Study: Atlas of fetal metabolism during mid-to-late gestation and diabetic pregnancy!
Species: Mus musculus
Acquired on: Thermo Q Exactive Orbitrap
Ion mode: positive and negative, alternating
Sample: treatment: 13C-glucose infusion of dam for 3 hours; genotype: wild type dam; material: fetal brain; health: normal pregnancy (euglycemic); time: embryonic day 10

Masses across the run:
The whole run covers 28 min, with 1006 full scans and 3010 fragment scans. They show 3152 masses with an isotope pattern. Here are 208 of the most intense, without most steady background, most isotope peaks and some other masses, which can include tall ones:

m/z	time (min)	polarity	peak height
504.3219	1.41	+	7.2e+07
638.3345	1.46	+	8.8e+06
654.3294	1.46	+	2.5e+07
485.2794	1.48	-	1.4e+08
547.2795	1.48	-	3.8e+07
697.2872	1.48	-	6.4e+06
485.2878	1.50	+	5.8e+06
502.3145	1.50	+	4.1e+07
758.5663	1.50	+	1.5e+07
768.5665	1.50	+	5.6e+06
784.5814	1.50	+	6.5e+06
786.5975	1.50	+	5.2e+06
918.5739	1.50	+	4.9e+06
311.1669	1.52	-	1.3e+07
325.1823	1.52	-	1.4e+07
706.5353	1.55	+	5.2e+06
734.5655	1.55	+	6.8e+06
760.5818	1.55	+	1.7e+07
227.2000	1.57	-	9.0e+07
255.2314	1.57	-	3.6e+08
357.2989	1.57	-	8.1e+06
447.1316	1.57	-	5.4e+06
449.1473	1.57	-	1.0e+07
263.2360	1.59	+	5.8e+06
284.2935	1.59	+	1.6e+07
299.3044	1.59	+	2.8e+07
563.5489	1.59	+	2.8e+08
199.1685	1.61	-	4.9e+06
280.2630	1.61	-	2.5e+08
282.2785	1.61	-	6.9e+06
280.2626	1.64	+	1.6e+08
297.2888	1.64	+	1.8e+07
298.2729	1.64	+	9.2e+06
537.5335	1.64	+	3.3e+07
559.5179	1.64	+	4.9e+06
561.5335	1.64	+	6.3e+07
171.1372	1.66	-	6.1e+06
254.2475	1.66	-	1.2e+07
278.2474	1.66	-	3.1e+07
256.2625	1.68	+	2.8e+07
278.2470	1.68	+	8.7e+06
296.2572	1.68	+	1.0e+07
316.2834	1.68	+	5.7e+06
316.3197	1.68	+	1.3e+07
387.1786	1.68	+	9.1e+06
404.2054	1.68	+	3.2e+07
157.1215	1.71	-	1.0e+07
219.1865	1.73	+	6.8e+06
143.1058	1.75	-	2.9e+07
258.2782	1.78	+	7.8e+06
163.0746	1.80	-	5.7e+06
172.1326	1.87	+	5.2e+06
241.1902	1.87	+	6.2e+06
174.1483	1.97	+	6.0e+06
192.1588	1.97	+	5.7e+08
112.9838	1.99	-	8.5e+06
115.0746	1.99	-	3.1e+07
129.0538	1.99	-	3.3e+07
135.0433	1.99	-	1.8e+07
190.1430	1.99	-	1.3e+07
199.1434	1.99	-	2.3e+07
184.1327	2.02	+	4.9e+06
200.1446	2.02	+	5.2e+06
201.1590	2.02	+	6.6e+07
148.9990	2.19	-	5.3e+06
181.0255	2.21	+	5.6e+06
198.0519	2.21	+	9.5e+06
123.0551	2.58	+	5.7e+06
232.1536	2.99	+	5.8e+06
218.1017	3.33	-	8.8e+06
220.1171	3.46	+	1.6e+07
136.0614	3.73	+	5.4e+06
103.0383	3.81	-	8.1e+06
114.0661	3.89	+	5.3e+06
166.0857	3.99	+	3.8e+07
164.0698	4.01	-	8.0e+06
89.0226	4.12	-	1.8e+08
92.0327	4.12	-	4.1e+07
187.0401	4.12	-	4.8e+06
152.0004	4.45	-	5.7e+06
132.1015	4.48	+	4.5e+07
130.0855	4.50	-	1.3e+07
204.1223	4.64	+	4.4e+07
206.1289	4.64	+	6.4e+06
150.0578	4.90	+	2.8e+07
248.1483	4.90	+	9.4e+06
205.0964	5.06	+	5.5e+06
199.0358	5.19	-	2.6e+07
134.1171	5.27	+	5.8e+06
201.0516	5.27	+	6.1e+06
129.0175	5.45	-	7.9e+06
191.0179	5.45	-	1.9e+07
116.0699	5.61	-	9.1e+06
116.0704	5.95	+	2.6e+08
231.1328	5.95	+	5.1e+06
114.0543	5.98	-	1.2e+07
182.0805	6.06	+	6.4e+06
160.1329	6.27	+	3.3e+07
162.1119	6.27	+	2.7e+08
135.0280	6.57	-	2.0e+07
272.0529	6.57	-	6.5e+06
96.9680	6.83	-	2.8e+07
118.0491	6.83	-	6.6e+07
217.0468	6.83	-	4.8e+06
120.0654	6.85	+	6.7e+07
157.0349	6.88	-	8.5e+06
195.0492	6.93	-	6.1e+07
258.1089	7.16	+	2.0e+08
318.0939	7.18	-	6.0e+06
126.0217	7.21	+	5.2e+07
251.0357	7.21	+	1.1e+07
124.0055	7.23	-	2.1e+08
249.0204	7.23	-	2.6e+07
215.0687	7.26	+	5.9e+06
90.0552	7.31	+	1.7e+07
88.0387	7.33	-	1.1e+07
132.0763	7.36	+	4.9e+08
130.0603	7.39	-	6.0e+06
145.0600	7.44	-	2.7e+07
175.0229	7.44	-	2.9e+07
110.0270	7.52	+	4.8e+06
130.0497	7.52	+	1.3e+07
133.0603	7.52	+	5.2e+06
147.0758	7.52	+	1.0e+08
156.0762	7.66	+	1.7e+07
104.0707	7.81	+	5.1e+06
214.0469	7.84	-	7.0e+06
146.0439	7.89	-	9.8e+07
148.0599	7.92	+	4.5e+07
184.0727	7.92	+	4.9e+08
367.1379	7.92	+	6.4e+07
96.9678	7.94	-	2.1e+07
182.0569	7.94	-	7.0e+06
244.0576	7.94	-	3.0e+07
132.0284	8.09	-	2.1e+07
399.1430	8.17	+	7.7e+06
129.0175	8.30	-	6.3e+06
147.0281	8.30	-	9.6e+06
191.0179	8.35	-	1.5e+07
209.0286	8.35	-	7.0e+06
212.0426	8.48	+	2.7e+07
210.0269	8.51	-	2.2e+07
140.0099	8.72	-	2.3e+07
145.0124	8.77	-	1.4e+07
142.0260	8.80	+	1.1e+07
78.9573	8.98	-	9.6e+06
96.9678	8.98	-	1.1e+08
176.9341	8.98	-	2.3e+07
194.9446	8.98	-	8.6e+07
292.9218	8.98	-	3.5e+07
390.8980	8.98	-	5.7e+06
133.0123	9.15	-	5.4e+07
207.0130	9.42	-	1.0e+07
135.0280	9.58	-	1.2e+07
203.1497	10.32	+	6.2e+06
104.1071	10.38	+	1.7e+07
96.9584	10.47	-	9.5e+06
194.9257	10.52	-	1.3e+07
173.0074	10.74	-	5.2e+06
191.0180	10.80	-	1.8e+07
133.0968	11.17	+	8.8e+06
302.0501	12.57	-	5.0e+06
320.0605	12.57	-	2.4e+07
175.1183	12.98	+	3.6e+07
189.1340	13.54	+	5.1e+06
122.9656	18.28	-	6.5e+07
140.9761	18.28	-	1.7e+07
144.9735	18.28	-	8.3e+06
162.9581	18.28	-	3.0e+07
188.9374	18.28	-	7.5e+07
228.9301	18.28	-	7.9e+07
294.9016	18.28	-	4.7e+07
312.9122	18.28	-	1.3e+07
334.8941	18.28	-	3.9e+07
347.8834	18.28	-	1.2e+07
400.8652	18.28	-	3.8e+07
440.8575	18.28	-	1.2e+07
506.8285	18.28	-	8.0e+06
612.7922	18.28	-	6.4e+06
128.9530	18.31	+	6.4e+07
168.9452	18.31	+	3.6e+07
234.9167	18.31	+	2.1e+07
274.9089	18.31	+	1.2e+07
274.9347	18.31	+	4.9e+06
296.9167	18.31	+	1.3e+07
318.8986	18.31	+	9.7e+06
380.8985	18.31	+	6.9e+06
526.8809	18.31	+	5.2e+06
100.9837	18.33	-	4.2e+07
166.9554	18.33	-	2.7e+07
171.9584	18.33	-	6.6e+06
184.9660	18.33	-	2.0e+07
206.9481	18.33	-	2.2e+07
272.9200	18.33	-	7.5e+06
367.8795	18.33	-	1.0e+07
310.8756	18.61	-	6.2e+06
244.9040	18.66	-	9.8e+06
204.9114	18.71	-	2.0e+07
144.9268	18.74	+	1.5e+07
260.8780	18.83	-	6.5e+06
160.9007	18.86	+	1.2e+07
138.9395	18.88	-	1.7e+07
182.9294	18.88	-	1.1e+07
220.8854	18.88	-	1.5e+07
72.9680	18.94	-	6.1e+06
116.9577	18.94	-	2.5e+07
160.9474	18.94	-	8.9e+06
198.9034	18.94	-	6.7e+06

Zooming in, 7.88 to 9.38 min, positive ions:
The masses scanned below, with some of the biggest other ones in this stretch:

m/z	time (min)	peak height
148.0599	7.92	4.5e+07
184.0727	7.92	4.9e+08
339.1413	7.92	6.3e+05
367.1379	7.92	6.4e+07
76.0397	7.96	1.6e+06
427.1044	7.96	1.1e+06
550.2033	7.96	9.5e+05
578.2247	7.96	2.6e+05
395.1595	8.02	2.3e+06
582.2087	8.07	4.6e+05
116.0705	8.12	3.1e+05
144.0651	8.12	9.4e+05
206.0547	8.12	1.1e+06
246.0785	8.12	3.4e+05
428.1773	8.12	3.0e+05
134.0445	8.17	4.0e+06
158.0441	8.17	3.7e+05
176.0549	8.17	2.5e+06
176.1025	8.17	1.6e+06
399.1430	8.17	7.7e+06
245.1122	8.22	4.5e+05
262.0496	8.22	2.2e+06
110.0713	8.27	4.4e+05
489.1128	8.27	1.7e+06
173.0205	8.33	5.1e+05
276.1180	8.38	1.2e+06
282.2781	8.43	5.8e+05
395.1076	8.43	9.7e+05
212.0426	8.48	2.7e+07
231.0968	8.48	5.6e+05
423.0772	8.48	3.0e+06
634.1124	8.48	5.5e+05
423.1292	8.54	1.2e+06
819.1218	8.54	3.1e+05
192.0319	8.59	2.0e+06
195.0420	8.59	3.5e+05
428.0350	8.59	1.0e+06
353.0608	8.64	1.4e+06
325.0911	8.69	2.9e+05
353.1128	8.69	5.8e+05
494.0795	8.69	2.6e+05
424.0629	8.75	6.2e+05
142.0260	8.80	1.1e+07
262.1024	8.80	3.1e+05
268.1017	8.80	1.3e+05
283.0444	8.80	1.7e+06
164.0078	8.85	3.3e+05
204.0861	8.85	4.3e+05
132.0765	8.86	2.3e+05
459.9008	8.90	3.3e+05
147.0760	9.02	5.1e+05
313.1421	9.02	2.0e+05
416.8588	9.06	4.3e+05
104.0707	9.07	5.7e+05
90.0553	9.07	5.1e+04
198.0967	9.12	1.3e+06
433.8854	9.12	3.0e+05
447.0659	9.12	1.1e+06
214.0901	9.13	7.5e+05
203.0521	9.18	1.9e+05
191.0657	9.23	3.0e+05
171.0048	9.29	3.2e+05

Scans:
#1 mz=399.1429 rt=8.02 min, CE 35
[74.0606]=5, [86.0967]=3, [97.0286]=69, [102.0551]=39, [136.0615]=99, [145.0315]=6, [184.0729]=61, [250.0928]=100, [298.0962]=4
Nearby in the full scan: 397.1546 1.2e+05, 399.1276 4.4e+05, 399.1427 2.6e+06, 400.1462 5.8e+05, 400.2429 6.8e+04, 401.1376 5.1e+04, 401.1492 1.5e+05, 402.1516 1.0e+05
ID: C15H22N6O5S, seen as [M+H]+. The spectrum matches S-adenosyl-L-methionine, C[S+](CCC(N)C(=O)[O-])CC1OC(n2cnc3c(N)ncnc32)C(O)C1O (MSI level 2).
Peaks:
- m/z 74.0606 C3H8NO+
- m/z 97.0286 C5H5O2+
- m/z 102.0551 C4H8NO2+
- m/z 145.0315 C6H9O2S+
- m/z 250.0928 C10H12N5O3+ from *CC1OC(n2cnc3c(N)ncnc32)C(O)C1O
- m/z 298.0962 C11H16N5O3S+ loss of C4H7NO2

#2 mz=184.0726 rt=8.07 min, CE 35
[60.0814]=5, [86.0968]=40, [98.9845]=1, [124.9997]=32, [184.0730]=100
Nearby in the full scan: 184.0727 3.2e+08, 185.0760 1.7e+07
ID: Composition C5H15NO4P+; not identified further.
Peaks:
- m/z 60.0814 C3H10N+ loss of C2H5O4P
- m/z 86.0968 C5H12N+ loss of H3PO4
- m/z 124.9997 C2H6O4P+ loss of C3H9N
- m/z 184.0730 precursor

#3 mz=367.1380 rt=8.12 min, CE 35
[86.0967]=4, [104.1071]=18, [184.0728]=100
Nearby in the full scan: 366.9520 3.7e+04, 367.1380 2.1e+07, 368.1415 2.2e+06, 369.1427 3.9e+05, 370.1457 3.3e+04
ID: Composition C10H29N2O8P2+; not identified further. This ion alone may not settle the call.
Peaks:
- m/z 86.0967 C5H12N+
- m/z 104.1071 C5H14NO+
- m/z 184.0728 C5H15NO4P+ loss of C5H14NO4P

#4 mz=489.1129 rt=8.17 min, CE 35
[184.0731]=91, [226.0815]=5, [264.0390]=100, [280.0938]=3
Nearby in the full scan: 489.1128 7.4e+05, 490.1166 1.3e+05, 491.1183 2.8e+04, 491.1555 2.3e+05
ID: [M+H]+, C14H26N4O11P2, C1(n2ccc(N)nc2=O)OC(COP(=O)(O)OP(=O)([O-])OCC[N+](C)(C)C)C(O)C1O, Citicoline [level 2] Stereochemistry is not determined.
Peaks:
- m/z 226.0815 C9H12N3O4+ from *CC1OC(n2ccc(N)nc2=O)C(O)C1O

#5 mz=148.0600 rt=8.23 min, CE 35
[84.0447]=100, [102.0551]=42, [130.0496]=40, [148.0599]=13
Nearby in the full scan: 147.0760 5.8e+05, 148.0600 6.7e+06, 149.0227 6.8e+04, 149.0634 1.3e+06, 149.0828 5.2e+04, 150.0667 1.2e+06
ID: glutamic acid, C5H9NO4, [M+H]+, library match (level 2). SMILES O=C(O)C(N)CCC(=O)O.
Peaks:
- m/z 84.0447 C4H6NO+ loss of CH2O2 + H2O
- m/z 102.0551 C4H8NO2+ loss of CH2O2
- m/z 130.0496 C5H8NO3+ loss of H2O
- m/z 148.0599 precursor

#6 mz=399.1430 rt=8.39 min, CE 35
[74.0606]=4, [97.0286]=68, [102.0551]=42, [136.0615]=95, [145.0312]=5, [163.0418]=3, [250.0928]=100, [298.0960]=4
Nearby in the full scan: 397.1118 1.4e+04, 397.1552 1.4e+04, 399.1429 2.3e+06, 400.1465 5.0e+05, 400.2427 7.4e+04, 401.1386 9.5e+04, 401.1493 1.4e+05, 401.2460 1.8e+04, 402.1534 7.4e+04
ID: S-adenosyl-L-methionine, C15H22N6O5S, [M+H]+, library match (level 2). SMILES C[S+](CCC(N)C(=O)[O-])CC1OC(n2cnc3c(N)ncnc32)C(O)C1O.
Peaks:
- m/z 74.0606 C3H8NO+
- m/z 97.0286 C5H5O2+
- m/z 102.0551 C4H8NO2+
- m/z 145.0312 C6H9O2S+
- m/z 163.0418 C6H11O3S+
- m/z 250.0928 C10H12N5O3+ from *CC1OC(n2cnc3c(N)ncnc32)C(O)C1O
- m/z 298.0960 C11H16N5O3S+ loss of C4H7NO2

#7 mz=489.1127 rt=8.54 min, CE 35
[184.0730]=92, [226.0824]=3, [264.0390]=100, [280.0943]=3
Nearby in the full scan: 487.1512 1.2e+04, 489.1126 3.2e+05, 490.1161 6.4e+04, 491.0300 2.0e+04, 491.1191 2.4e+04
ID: Level 2: Citicoline | C14H26N4O11P2 | [M+H]+ | P(=O)(O)(OCC1OC(n2ccc(N)nc2=O)C(O)C1O)OP(=O)([O-])OCC[N+](C)(C)C

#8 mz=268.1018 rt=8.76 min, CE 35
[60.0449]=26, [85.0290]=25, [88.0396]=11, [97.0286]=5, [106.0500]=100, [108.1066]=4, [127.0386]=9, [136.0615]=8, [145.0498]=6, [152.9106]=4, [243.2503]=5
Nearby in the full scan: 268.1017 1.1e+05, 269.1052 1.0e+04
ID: Likely formula C9H17NO8 ([M+H]+, ion C9H18NO8+).
Candidates for C9H17NO8 [M+H]+, with the chance of each:
- O-(alpha-mannosyl)-serine, NC(COC1OC(CO)C(O)C(O)C1O)C(=O)O 15%
- O=C(O)C(CO)NC1OC(CO)C(O)C(O)C1O 15%
- other 70%
Peaks:
- m/z 60.0449 C2H6NO+
- m/z 85.0290 C4H5O2+ loss of C5H13NO6
- m/z 88.0396 C3H6NO2+ loss of C6H12O6
- m/z 97.0286 C5H5O2+
- m/z 106.0500 C3H8NO3+ loss of C6H10O5
- m/z 127.0386 C6H7O3+
- m/z 136.0615 C4H10NO4+ loss of C5H8O4
- m/z 145.0498 C6H9O4+ loss of C3H9NO4

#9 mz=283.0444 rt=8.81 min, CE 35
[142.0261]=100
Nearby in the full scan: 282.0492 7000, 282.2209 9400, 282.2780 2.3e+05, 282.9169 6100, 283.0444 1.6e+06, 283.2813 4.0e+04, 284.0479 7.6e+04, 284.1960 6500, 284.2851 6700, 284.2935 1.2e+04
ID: Composition C4H17N2O8P2+; not identified further.
Peaks:
- m/z 142.0261 C2H9NO4P+ loss of C2H8NO4P

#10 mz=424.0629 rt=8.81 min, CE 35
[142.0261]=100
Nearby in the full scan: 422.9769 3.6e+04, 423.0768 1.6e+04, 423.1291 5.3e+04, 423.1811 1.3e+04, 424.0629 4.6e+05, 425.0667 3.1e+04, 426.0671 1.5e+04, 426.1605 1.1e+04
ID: Formula candidates: C13H18N3O11S+, score 0.12. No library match.

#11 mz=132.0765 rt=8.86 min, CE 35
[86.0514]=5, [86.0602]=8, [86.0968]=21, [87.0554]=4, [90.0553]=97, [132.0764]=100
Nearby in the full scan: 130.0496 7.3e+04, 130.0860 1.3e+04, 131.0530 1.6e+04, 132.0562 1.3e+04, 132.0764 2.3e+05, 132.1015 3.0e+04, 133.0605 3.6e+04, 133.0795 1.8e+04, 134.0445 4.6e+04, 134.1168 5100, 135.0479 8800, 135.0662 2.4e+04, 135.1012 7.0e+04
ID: [M+H]+ of C4H9N3O2; best candidate, uncertain: Creatine, CN(CC(=O)O)C(=N)N. Class: Carboxylic acids and derivatives.
Candidates for C4H9N3O2 [M+H]+, with the chance of each:
- Creatine, CN(CC(=O)O)C(=N)N 68%
- other 32%
Peaks:
- m/z 87.0554 C3H7N2O+ loss of CH3NO
- m/z 90.0553 C3H8NO2+ loss of CH2N2
- m/z 132.0764 precursor

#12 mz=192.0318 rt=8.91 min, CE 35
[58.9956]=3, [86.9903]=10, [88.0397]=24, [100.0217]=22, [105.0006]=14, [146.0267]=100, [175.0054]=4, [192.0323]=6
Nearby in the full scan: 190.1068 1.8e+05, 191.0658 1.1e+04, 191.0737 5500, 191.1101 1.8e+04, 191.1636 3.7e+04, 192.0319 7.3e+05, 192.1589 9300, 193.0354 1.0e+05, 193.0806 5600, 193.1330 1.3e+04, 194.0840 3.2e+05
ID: [M+H]+ of C6H9NO4S; best candidate, uncertain: 2-methyl-1,3-thiazolidine-2,4-dicarboxylic acid, CC1(C(=O)O)NC(C(=O)O)CS1. Class: Carboxylic acids and derivatives.
Candidates for C6H9NO4S [M+H]+, with the chance of each:
- 2-methyl-1,3-thiazolidine-2,4-dicarboxylic acid, CC1(C(=O)O)NC(C(=O)O)CS1 50%
- 2-(carboxymethyl)-1,3-thiazolidine-4-carboxylic acid, O=C(O)CC1NC(C(=O)O)CS1 8%
- 2-methyl-1,3-thiazolidine-2,5-dicarboxylic acid, CC1(C(=O)O)NCC(C(=O)O)S1 5%
- thiomorpholine-3,5-dicarboxylic acid, O=C(O)C1CSCC(C(=O)O)N1 4%
- other 33%
Peaks:
- m/z 86.9903 C3H3OS+ loss of C3H7NO3
- m/z 88.0397 C3H6NO2+ loss of C3H4O2S
- m/z 100.0217 C4H6NS+ loss of C2H4O4
- m/z 105.0006 C3H5O2S+ loss of C3H5NO2
- m/z 146.0267 C5H8NO2S+ loss of CH2O2
- m/z 192.0323 precursor

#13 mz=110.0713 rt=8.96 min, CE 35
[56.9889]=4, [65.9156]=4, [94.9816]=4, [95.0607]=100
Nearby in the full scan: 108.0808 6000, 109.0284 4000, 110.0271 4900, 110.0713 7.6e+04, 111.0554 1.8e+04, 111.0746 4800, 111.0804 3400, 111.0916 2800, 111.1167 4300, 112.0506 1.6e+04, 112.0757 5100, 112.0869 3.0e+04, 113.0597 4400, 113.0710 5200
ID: Composition C5H8N3+; not identified further.

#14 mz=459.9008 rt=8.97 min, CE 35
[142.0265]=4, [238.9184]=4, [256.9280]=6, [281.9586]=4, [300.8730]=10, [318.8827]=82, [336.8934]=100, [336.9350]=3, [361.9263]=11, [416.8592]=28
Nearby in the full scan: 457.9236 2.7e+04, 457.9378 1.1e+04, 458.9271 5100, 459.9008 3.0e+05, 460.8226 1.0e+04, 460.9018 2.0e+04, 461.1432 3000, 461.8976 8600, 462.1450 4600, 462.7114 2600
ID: Reads as inorganic or metal-containing ion.

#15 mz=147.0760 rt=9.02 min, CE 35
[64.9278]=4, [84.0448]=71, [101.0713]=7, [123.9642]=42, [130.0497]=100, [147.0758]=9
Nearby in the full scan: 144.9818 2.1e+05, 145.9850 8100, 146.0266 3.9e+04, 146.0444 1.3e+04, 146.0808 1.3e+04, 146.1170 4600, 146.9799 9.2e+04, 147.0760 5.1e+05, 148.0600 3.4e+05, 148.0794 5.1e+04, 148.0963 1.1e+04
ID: Likely formula C5H10N2O3 ([M+H]+, ion C5H11N2O3+).
Candidates for C5H10N2O3 [M+H]+, with the chance of each:
- Glutamine, NC(=O)CCC(N)C(=O)O 44%
- other 56%
Peaks:
- m/z 84.0448 C4H6NO+ loss of CH5NO2
- m/z 101.0713 C4H9N2O+ loss of CH2O2
- m/z 130.0497 C5H8NO3+ loss of NH3
- m/z 147.0758 precursor

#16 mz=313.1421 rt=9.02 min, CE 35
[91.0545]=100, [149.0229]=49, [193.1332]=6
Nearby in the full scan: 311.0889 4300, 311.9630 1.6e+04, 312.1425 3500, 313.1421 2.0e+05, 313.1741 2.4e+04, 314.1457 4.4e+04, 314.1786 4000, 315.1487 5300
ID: Likely Benzyl butyl phthalate, CCCCOC(=O)c1ccccc1C(=O)OCc1ccccc1 or a close isomer (C19H20O4, [M+H]+).
Peaks:
- m/z 91.0545 C7H7+
- m/z 149.0229 C8H5O3+ loss of C11H16O

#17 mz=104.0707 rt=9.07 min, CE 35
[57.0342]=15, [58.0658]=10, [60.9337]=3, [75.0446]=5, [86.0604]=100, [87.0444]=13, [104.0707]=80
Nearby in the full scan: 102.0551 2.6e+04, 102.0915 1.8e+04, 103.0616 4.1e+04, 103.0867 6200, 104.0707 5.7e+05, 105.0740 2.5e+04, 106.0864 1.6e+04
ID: [M+H]+ of C4H9NO2; best candidate, uncertain: 3-aminoisobutanoic acid, CC(CN)C(=O)O.
Candidates for C4H9NO2 [M+H]+, with the chance of each:
- 3-aminoisobutanoic acid, CC(CN)C(=O)O 62%
- other 38%
Peaks:
- m/z 57.0342 C3H5O+ loss of CH5NO
- m/z 58.0658 C3H8N+ loss of CH2O2
- m/z 75.0446 C3H7O2+ loss of CH3N
- m/z 86.0604 C4H8NO+ loss of H2O
- m/z 87.0444 C4H7O2+ loss of NH3
- m/z 104.0707 precursor

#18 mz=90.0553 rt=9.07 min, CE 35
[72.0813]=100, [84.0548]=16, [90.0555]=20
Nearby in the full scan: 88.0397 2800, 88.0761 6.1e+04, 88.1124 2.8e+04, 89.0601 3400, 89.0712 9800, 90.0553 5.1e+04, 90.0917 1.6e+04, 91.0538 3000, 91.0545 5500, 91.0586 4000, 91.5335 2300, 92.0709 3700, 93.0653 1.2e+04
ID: Composition C3H8NO2+; not identified further. A better scan would help confirm this. Some main peaks are unassigned, so the spectrum may be mixed.

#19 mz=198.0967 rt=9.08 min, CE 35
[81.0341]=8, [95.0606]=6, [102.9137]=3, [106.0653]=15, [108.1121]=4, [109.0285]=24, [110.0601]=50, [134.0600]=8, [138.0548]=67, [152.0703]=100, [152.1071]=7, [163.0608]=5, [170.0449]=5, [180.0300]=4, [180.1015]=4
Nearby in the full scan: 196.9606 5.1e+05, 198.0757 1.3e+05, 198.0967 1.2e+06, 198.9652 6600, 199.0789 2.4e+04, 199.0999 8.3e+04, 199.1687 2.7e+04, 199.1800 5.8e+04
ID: Best ion formula, uncertain: C6H16NO6+. Some main peaks are unassigned, so the spectrum may be mixed.

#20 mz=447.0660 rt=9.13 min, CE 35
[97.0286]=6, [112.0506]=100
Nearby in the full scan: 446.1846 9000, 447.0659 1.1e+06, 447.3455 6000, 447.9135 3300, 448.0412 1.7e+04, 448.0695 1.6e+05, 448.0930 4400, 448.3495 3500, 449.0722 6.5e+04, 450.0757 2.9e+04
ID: Likely Cdp-ethanolamine, NCCOP(=O)(O)OP(=O)(O)OCC1OC(n2ccc(N)nc2=O)C(O)C1O or a close isomer (C11H20N4O11P2, [M+H]+). Class: Pyrimidine nucleotides.
Candidates for C11H20N4O11P2 [M+H]+, with the chance of each:
- Cdp-ethanolamine, NCCOP(=O)(O)OP(=O)(O)OCC1OC(n2ccc(N)nc2=O)C(O)C1O 50%
- NCCOP(=O)(OCC1OC(n2ccc(N)nc2=O)C(O)C1O)OP(=O)(O)O 4%
- other 46%
Peaks:
- m/z 97.0286 C5H5O2+
- m/z 112.0506 C4H6N3O+

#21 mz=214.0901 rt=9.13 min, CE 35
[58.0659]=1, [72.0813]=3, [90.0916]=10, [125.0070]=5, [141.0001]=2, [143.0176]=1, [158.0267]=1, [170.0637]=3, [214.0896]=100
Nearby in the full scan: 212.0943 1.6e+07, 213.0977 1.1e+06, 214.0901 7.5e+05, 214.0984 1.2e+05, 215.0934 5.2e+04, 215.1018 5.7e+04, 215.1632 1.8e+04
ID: Best ion formula, uncertain: C7H18NO4S+. What was isolated is the M+2 isotope of that ion.

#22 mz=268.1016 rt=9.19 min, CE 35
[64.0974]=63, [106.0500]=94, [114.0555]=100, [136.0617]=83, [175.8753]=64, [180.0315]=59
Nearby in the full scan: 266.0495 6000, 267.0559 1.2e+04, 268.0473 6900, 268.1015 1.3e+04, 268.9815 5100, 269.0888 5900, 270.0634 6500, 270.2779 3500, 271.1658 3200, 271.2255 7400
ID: Likely formula C9H17NO8 ([M+H]+, ion C9H18NO8+). A better scan would help confirm this.
Candidates for C9H17NO8 [M+H]+, with the chance of each:
- O-(alpha-mannosyl)-serine, NC(COC1OC(CO)C(O)C(O)C1O)C(=O)O 13%
- O=C(O)C(CO)NC1OC(CO)C(O)C(O)C1O 13%
- other 74%
Peaks:
- m/z 106.0500 C3H8NO3+ loss of C6H10O5
- m/z 114.0555 C5H8NO2+ loss of C4H10O6
- m/z 136.0617 C4H10NO4+ loss of C5H8O4

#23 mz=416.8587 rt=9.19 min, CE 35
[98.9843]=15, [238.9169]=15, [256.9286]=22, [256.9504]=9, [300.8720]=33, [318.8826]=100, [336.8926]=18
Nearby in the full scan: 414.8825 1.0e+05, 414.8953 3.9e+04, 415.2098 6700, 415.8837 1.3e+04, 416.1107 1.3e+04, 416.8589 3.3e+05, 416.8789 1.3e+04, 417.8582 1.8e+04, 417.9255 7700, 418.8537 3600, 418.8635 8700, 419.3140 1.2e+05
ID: Reads as inorganic or metal-containing ion.

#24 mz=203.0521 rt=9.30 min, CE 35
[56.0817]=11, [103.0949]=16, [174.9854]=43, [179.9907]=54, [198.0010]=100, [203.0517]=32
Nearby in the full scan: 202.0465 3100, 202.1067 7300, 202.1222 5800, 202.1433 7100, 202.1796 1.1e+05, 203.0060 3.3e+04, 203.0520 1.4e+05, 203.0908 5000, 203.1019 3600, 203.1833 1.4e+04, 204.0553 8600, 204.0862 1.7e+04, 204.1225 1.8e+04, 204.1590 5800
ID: Best ion formula, uncertain: C6H12NaO6+. This ion alone may not settle the call. Some main peaks are unassigned, so the spectrum may be mixed.

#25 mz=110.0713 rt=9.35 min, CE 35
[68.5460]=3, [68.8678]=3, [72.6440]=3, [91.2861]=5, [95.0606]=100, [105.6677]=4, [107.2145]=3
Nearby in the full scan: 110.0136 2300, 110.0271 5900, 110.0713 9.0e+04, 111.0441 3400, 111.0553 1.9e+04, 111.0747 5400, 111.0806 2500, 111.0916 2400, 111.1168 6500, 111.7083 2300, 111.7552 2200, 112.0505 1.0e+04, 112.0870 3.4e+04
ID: Best ion formula, uncertain: C5H8N3+. A better scan would help confirm this.

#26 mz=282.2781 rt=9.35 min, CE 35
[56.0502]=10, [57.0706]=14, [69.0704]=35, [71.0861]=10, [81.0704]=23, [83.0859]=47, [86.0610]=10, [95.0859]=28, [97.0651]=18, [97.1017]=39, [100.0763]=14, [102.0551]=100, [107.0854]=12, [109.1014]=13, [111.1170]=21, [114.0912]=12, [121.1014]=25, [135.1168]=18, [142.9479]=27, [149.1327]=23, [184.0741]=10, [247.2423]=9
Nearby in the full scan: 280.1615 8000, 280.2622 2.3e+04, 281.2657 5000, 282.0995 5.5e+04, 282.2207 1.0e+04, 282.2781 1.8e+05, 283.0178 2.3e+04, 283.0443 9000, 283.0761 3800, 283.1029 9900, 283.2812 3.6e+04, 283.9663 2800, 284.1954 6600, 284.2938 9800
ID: Composition C18H36NO+; not identified further.
Peaks:
- m/z 56.0502 C3H6N+
- m/z 57.0706 C4H9+
- m/z 69.0704 C5H9+
- m/z 71.0861 C5H11+
- m/z 81.0704 C6H9+
- m/z 83.0859 C6H11+ loss of C12H25NO
- m/z 86.0610 C4H8NO+ loss of C14H28
- m/z 95.0859 C7H11+ loss of C11H25NO
- m/z 97.0651 C6H9O+ loss of C12H27N
- m/z 97.1017 C7H13+ loss of C11H23NO
- m/z 100.0763 C5H10NO+ loss of C13H26
- m/z 107.0854 C8H11+
- m/z 109.1014 C8H13+ loss of C10H23NO
- m/z 111.1170 C8H15+ loss of C10H21NO
- m/z 114.0912 C6H12NO+ loss of C12H24
- m/z 121.1014 C9H13+
- m/z 135.1168 C10H15+
- m/z 149.1327 C11H17+
- m/z 247.2423 C18H31+ loss of H2O + NH3

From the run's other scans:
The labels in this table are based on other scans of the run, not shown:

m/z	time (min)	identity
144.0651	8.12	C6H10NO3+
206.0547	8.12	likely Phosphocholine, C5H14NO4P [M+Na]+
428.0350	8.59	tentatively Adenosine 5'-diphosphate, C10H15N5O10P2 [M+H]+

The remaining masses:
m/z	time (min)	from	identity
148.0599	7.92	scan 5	putatively glutamic acid, C5H9NO4 [M+H]+
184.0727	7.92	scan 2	C5H15NO4P+
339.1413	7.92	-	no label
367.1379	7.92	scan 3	probably C10H29N2O8P2+
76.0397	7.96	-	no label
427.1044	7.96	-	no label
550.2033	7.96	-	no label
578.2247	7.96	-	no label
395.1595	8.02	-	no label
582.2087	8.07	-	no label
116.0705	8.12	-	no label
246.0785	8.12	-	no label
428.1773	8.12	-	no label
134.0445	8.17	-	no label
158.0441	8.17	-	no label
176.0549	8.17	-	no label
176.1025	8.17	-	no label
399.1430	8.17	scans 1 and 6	putatively S-adenosyl-L-methionine, C15H22N6O5S [M+H]+
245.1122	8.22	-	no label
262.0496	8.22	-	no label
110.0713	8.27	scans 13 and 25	probably C5H8N3+
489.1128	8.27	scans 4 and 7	putatively Citicoline, C14H26N4O11P2 [M+H]+
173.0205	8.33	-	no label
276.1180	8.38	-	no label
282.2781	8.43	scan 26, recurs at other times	C18H36NO+ (perhaps background, or a peak's tail)
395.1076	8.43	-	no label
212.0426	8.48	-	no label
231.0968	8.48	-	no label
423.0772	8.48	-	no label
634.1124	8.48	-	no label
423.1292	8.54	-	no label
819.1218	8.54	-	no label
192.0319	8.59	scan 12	tentatively 2-methyl-1,3-thiazolidine-2,4-dicarboxylic acid, C6H9NO4S [M+H]+
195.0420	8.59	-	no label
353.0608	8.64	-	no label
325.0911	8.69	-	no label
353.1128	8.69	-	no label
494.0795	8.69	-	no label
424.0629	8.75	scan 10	no label
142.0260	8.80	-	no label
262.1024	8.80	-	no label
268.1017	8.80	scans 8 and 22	probably C9H17NO8 [M+H]+
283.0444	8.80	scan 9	C4H17N2O8P2+
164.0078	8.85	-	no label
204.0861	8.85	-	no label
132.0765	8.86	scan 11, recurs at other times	tentatively Creatine, C4H9N3O2 [M+H]+ (perhaps background, or a peak's tail)
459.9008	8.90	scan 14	probably an inorganic or metal-containing ion
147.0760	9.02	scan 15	probably C5H10N2O3 [M+H]+
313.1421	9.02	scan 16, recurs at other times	likely Benzyl butyl phthalate or an isomer, C19H20O4 [M+H]+, usually a lab contaminant (perhaps background, or a peak's tail)
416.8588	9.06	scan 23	probably an inorganic or metal-containing ion
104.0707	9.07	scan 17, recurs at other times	tentatively 3-aminoisobutanoic acid, C4H9NO2 [M+H]+ (perhaps background, or a peak's tail)
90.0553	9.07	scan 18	probably C3H8NO2+ (the spectrum may be mixed)
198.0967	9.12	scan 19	tentatively C6H16NO6+ (the spectrum may be mixed)
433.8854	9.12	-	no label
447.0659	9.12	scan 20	likely Cdp-ethanolamine or an isomer, C11H20N4O11P2 [M+H]+
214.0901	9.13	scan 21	perhaps an isotope peak of C7H18NO4S+
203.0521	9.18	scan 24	tentatively C6H12NaO6+ (the spectrum may be mixed)
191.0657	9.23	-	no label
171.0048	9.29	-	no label